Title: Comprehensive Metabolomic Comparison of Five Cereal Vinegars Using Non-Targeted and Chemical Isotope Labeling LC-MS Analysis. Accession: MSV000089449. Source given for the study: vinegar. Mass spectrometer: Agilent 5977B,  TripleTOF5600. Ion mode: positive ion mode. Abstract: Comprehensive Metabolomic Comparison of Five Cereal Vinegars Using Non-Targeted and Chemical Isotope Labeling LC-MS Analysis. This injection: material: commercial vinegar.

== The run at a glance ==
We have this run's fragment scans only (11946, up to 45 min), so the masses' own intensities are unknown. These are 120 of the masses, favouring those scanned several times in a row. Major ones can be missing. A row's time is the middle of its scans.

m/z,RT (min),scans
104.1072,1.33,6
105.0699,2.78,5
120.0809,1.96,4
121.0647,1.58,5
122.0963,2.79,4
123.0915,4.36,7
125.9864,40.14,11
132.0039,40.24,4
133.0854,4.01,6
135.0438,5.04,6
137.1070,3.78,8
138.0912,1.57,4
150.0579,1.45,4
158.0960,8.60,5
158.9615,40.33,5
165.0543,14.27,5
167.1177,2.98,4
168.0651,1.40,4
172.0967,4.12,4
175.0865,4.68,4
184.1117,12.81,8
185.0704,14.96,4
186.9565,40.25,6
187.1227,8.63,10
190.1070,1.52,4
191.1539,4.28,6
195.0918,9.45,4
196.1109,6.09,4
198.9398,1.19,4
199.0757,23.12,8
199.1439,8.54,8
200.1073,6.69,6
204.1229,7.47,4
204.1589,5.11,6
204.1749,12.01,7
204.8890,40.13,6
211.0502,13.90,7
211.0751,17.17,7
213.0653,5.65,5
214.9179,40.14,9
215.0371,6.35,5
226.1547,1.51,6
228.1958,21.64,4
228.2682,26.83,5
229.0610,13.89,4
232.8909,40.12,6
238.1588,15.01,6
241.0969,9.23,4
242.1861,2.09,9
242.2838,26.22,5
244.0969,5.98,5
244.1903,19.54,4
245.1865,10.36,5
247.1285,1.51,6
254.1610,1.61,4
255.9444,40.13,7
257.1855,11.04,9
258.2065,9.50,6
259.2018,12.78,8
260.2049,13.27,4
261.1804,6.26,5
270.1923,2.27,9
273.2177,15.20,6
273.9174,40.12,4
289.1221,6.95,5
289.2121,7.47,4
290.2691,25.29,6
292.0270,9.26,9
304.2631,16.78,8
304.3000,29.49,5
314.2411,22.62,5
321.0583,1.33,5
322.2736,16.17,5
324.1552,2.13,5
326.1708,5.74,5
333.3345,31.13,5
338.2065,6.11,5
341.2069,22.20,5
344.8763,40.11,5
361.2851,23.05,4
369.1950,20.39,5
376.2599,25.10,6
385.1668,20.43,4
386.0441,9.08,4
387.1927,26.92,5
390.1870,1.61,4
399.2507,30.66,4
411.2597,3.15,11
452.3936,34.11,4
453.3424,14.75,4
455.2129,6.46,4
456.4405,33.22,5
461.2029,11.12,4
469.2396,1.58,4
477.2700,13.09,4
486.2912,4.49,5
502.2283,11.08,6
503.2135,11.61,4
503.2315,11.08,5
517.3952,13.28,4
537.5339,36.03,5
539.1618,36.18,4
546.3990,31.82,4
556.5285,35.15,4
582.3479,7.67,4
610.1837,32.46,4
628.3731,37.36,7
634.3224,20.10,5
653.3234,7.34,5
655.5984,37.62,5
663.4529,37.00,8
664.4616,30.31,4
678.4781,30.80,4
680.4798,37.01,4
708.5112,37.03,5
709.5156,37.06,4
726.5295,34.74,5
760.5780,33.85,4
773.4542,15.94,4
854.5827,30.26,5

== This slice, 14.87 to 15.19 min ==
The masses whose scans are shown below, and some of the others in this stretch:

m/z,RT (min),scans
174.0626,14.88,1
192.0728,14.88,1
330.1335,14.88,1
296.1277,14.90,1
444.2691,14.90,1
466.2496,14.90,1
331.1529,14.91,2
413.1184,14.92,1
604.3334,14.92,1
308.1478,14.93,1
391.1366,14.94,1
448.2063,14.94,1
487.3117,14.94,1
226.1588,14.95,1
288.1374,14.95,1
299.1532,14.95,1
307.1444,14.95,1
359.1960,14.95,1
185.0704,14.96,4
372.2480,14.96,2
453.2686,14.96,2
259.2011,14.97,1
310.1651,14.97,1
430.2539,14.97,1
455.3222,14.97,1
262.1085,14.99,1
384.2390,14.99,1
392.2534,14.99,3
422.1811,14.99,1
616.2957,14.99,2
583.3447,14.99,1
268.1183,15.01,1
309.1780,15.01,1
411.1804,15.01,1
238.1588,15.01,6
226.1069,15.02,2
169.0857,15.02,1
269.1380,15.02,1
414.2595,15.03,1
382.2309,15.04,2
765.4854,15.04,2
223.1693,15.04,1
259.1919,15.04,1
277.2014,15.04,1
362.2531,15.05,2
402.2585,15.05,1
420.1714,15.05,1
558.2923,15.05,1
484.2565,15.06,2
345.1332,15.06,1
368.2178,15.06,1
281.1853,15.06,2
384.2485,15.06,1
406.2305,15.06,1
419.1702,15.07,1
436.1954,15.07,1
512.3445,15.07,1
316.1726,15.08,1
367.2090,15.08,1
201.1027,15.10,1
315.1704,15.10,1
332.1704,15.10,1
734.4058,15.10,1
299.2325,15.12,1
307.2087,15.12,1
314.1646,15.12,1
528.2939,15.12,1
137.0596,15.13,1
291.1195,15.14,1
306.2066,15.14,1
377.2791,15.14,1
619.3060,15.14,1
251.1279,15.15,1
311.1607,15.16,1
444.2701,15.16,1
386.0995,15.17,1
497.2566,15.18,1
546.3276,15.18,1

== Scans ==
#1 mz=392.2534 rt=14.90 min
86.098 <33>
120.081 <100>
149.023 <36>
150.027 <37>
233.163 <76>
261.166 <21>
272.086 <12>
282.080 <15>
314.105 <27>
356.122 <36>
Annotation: Composition C21H34N3O4+; not identified further. (p = 0.96).
Chance of each structure for C21H33N3O4 [M+H]+:
  Ile-Phe-Leu, CCC(C)C(N)C(=O)NC(Cc1ccccc1)C(=O)NC(CC(C)C)C(=O)O (8%)
  Phe-Leu-Leu, CC(C)CC(NC(=O)C(CC(C)C)NC(=O)C(N)Cc1ccccc1)C(=O)O (7%)
  Leu-Phe-Leu, CC(C)CC(N)C(=O)NC(Cc1ccccc1)C(=O)NC(CC(C)C)C(=O)O (6%)
  Phe-Ile-Leu, CCC(C)C(NC(=O)C(N)Cc1ccccc1)C(=O)NC(CC(C)C)C(=O)O (6%)
  Phe-Leu-Ile, CCC(C)C(NC(=O)C(CC(C)C)NC(=O)C(N)Cc1ccccc1)C(=O)O (5%)
  none of these (68%)

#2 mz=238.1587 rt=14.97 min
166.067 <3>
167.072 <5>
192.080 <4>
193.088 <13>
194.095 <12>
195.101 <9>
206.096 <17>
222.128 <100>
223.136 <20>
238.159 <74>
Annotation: Likely formula C17H19N ([M+H]+, ion C17H20N+). (p = 0.89)

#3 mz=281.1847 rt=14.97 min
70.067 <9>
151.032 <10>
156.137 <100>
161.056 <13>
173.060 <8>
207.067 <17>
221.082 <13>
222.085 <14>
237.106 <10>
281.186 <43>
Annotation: Tentative composition C15H25N2O3+. This scan alone may not settle the call.

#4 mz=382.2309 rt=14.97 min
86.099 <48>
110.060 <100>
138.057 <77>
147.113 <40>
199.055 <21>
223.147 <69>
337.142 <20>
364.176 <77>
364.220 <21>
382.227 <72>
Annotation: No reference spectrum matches. Formula: undetermined. Precursor loses H2O to 364.220. By mass alone: 147.113 C6H15N2O2+.

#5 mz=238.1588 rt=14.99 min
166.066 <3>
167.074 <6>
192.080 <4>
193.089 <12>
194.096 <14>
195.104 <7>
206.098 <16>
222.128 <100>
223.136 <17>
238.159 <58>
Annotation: Likely formula C17H19N ([M+H]+, ion C17H20N+). (p = 0.89)

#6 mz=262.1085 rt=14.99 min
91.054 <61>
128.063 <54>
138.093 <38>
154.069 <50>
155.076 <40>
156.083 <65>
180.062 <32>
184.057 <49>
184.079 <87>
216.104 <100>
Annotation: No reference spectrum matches. Formula: undetermined. Precursor loses CH2O2 to 216.104. By mass alone: 138.093 C8H12NO+, 91.054 C7H7+. Commonly read as 91.054 (benzyl or tropylium), though other structures fit.

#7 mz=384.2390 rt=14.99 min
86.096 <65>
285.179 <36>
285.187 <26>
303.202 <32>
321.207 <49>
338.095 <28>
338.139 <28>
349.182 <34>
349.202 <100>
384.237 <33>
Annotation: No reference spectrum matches. Formula: undetermined. Precursor loses H2O + NH3 to 349.202. By mass alone: 86.096 C5H12N+. Commonly read as 86.096 (leucine or isoleucine immonium), though other structures fit.

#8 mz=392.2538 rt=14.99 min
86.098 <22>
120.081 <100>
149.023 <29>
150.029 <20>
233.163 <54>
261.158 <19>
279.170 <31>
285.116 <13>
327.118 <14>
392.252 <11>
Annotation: Likely formula C21H33N3O4 ([M+H]+, ion C21H34N3O4+). (p = 0.83).
Chance of each structure for C21H33N3O4 [M+H]+:
  Leu-Phe-Leu, CC(C)CC(N)C(=O)NC(Cc1ccccc1)C(=O)NC(CC(C)C)C(=O)O (15%)
  Ile-Phe-Leu, CCC(C)C(N)C(=O)NC(Cc1ccccc1)C(=O)NC(CC(C)C)C(=O)O (9%)
  Phe-Leu-Leu, CC(C)CC(NC(=O)C(CC(C)C)NC(=O)C(N)Cc1ccccc1)C(=O)O (8%)
  Leu-Phe-Ile, CCC(C)C(NC(=O)C(Cc1ccccc1)NC(=O)C(N)CC(C)C)C(=O)O (6%)
  Ile-Phe-Ile, CCC(C)C(N)C(=O)NC(Cc1ccccc1)C(=O)NC(C(=O)O)C(C)CC (4%)
  none of these (58%)

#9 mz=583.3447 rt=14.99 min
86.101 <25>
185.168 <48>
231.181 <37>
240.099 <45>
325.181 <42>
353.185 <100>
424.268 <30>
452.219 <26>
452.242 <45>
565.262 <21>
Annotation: Tentative composition C27H47N6O8+. (p = 0.57)

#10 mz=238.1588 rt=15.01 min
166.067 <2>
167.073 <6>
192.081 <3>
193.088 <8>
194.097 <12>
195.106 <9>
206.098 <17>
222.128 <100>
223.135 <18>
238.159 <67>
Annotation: Likely formula C17H19N ([M+H]+, ion C17H20N+). (p = 0.89)

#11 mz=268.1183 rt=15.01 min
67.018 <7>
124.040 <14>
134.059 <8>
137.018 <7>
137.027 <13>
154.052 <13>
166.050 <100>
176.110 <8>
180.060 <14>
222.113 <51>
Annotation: Likely formula C13H17NO5 ([M+H]+, ion C13H18NO5+). (p = 0.93)

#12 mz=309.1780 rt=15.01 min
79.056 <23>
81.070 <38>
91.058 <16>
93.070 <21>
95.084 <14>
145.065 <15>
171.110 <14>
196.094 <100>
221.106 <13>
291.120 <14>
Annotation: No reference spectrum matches. Formula: undetermined. By mass alone: 93.070 C7H9+, 81.070 C6H9+.

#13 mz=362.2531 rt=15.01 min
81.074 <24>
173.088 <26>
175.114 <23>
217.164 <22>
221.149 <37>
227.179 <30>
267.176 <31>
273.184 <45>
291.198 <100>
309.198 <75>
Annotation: Likely formula C18H32O6 ([M+NH4]+, ion C18H36NO6+). Much of the strong signal is not assigned to this ion.

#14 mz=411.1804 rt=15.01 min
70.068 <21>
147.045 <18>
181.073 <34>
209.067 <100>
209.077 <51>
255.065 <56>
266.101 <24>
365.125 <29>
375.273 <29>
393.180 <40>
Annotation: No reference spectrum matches. Formula: undetermined.

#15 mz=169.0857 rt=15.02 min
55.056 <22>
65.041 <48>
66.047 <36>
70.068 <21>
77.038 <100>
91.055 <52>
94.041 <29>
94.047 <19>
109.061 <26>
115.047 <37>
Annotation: Likely formula C9H12O3 ([M+H]+, ion C9H13O3+).

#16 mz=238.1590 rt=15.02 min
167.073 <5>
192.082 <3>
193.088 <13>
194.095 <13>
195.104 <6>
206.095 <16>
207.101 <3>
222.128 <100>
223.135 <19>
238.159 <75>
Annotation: Likely formula C17H19N ([M+H]+, ion C17H20N+). (p = 0.89)

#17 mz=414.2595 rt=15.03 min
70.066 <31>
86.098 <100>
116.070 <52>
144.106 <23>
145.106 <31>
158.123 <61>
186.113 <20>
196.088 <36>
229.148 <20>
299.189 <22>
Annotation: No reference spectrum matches. Formula: undetermined. By mass alone: 116.070 C5H10NO2+, 70.066 C4H8N+. Commonly read as 70.066 (proline immonium), though other structures fit.

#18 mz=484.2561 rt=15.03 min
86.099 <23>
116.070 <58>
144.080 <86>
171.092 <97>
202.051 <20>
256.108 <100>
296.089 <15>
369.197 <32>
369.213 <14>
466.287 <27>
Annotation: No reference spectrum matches. Formula: undetermined. By mass alone: 116.070 C5H10NO2+.

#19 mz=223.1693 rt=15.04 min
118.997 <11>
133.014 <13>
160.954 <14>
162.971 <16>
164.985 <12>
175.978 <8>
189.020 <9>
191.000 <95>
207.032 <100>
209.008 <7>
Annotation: Tentative composition C14H23O2+. The call may need more than this one scan. Much of the strong signal is not assigned to this ion.

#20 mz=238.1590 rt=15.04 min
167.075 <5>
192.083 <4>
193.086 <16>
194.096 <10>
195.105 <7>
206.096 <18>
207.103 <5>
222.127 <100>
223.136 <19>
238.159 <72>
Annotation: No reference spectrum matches. Tentative formulas, best first: C17H20N+, score 0.94. Top candidate: [M+H]+ of C17H19N. Under C17H20N+: peaks explained: 222.127 C16H16N+, 194.096 C14H12N+.

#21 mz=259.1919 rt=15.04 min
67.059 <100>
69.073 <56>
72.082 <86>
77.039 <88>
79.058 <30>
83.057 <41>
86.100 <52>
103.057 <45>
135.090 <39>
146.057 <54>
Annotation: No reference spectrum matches. Formula: undetermined. By mass alone: 72.082 C4H10N+.

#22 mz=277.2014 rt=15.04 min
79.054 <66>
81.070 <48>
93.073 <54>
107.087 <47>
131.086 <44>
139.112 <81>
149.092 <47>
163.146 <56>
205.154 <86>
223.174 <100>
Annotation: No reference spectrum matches. Formula: undetermined.

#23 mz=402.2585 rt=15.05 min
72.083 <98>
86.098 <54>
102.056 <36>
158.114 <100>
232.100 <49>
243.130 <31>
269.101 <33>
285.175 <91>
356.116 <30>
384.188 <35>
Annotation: Tentative composition C19H36N3O6+. This scan alone may not settle the call.

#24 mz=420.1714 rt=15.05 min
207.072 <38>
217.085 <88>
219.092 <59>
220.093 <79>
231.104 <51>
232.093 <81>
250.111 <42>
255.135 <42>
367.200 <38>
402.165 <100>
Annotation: [M+H]+ of C21H23F2N3O4; best candidate, uncertain: Acorafloxacin, COc1c(N2CCCC(=C(F)CN)C2)c(F)cc2c(=O)c(C(=O)O)cn(C3CC3)c12. (p = 0.62). Class: Quinolines and derivatives.
Chance of each structure for C21H23F2N3O4 [M+H]+:
  Acorafloxacin, COc1c(N2CCCC(=C(F)CN)C2)c(F)cc2c(=O)c(C(=O)O)cn(C3CC3)c12 (62%)
  none of these (38%)

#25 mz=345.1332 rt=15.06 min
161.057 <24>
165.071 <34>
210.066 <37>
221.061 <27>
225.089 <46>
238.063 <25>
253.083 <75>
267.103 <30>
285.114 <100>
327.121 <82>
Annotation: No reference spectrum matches. Formula: undetermined. Precursor loses C2H4O2 to 285.114, C6H12O6 to 165.071.

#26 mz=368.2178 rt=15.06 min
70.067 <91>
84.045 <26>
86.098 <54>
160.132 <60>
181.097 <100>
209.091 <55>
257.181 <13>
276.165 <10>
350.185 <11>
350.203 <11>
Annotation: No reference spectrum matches. Formula: undetermined. By mass alone: 86.098 C5H12N+, 84.045 C4H6NO+. Commonly read as 86.098 (leucine or isoleucine immonium), 84.045 (glutamate or glutamine fragment), though other structures fit.

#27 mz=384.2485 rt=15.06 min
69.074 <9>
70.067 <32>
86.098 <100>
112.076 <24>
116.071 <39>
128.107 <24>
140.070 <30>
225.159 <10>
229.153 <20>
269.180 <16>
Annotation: Assigned ions: 225.159 C12H21N2O2+, 128.107 C7H14NO+, 116.071 C5H10NO2+, 112.076 C6H10NO+, 86.098 C5H12N+. Likely formula C19H33N3O5 ([M+H]+, ion C19H34N3O5+). (p = 0.95). Class: Carboxylic acids and derivatives.
Chance of each structure for C19H33N3O5 [M+H]+:
  CCC(C)C(NC(C)=O)C(=O)NC(C(=O)N1CCCC1C(=O)O)C(C)CC (in silico) (6%)
  CCC(C)C(NC(C)=O)C(=O)NC(CC(C)C)C(=O)N1CCCC1C(=O)O (in silico) (5%)
  none of these (89%)

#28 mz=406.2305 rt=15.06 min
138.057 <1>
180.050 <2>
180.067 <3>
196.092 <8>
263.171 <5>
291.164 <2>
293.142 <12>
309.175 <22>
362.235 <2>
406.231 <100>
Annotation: Appears at about the same time as scan 27, and together they fit one molecule, C19H33N3O5, as [M+H]+ there and [M+Na]+ here. The ion is then C19H33N3NaO5+.

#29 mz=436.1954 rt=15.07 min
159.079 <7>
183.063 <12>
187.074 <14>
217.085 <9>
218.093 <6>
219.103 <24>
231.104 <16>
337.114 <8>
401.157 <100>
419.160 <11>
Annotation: Composition C22H30NO8+; not identified further. This scan alone may not settle the call.

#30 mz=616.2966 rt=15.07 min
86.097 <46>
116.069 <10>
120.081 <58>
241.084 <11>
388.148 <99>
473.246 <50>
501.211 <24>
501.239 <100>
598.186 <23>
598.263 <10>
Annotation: Likely formula C30H41N5O9 ([M+H]+, ion C30H42N5O9+). (p = 0.83) Class: Polypeptides. This scan alone may not settle the call.

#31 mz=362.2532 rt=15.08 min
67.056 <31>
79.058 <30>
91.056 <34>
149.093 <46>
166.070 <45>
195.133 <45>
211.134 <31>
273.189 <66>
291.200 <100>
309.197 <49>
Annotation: Tentative composition C18H36NO6+. This scan alone may not settle the call. Much of the strong signal is not assigned to this ion.

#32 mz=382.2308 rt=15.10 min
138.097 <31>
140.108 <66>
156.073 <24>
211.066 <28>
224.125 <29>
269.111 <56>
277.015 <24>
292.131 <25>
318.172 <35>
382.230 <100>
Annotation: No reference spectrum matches. Formula: undetermined. By mass alone: 140.108 C8H14NO+.

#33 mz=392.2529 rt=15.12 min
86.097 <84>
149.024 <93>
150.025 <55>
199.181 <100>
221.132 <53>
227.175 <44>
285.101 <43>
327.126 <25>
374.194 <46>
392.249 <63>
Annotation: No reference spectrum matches. Formula: undetermined. By mass alone: 86.097 C5H12N+. Commonly read as 86.097 (leucine or isoleucine immonium), though other structures fit.

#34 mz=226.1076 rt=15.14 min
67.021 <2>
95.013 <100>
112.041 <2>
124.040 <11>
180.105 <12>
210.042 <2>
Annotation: Tentative composition C11H16NO4+. (p = 0.66)

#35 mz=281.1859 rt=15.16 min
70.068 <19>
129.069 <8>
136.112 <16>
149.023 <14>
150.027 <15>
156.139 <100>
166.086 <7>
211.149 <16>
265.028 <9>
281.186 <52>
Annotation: Assigned ions: 166.086 C9H12NO2+, 156.139 C9H18NO+, 149.023 C8H5O3+, 136.112 C9H14N+. Tentative composition C15H25N2O3+. (p = 0.69)

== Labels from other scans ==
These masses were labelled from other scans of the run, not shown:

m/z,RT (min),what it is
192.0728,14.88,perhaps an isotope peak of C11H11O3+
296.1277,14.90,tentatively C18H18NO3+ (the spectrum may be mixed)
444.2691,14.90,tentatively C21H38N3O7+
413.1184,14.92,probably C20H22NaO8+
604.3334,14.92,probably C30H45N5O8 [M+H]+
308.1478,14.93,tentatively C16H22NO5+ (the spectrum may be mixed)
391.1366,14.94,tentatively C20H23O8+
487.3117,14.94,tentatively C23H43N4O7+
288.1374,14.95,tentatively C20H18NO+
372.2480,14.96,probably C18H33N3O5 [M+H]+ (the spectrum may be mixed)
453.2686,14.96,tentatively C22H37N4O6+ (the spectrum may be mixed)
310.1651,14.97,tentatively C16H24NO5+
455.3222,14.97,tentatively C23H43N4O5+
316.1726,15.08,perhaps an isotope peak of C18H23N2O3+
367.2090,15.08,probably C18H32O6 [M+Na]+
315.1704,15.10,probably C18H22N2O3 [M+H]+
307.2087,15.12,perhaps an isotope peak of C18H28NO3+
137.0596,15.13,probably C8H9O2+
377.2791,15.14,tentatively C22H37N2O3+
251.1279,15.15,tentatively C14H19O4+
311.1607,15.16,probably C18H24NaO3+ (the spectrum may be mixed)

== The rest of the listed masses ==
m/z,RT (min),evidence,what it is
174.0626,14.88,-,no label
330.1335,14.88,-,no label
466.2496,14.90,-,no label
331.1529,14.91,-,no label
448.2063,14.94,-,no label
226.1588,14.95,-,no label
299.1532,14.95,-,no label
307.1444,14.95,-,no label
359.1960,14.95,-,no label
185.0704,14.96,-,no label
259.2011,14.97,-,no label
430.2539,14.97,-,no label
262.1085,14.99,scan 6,no label
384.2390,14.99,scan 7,no label
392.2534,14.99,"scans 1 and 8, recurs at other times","probably C21H33N3O4 [M+H]+ (perhaps background, or a peak's tail)"
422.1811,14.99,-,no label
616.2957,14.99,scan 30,probably C30H41N5O9 [M+H]+
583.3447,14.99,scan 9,tentatively C27H47N6O8+
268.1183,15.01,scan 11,probably C13H17NO5 [M+H]+
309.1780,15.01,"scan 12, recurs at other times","no label (perhaps background, or a peak's tail)"
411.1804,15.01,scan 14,no label
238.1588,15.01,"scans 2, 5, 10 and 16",probably C17H19N [M+H]+
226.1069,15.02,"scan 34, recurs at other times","tentatively C11H16NO4+ (perhaps background, or a peak's tail)"
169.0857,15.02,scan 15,probably C9H12O3 [M+H]+
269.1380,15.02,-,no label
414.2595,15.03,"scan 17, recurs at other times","no label (perhaps background, or a peak's tail)"
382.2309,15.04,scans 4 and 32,no label
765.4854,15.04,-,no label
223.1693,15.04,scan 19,tentatively C14H23O2+ (the spectrum may be mixed)
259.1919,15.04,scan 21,no label
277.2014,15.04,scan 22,no label
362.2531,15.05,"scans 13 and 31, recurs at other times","probably C18H32O6 [M+NH4]+ (the spectrum may be mixed) (perhaps background, or a peak's tail)"
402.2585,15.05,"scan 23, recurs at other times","tentatively C19H36N3O6+ (perhaps background, or a peak's tail)"
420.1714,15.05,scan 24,"tentatively Acorafloxacin, C21H23F2N3O4 [M+H]+"
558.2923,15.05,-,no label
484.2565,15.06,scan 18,no label
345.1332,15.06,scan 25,no label
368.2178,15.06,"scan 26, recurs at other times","no label (perhaps background, or a peak's tail)"
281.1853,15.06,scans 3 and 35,tentatively C15H25N2O3+
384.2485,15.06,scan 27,probably C19H33N3O5 [M+H]+
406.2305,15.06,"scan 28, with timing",probably [M+Na]+ of the molecule that gives 384.2485 (C19H33N3O5)
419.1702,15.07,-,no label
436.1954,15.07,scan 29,probably C22H30NO8+
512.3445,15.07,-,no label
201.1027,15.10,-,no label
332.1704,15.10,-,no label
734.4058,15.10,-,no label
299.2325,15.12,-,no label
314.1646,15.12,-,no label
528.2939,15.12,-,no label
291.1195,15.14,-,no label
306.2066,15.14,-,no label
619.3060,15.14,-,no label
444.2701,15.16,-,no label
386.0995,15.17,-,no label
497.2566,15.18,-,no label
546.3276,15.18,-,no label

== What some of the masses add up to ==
- At 15.06 min, 2 masses probably come from one molecule, C19H33N3O5: 384.2485 [M+H]+ and 406.2305 [M+Na]+.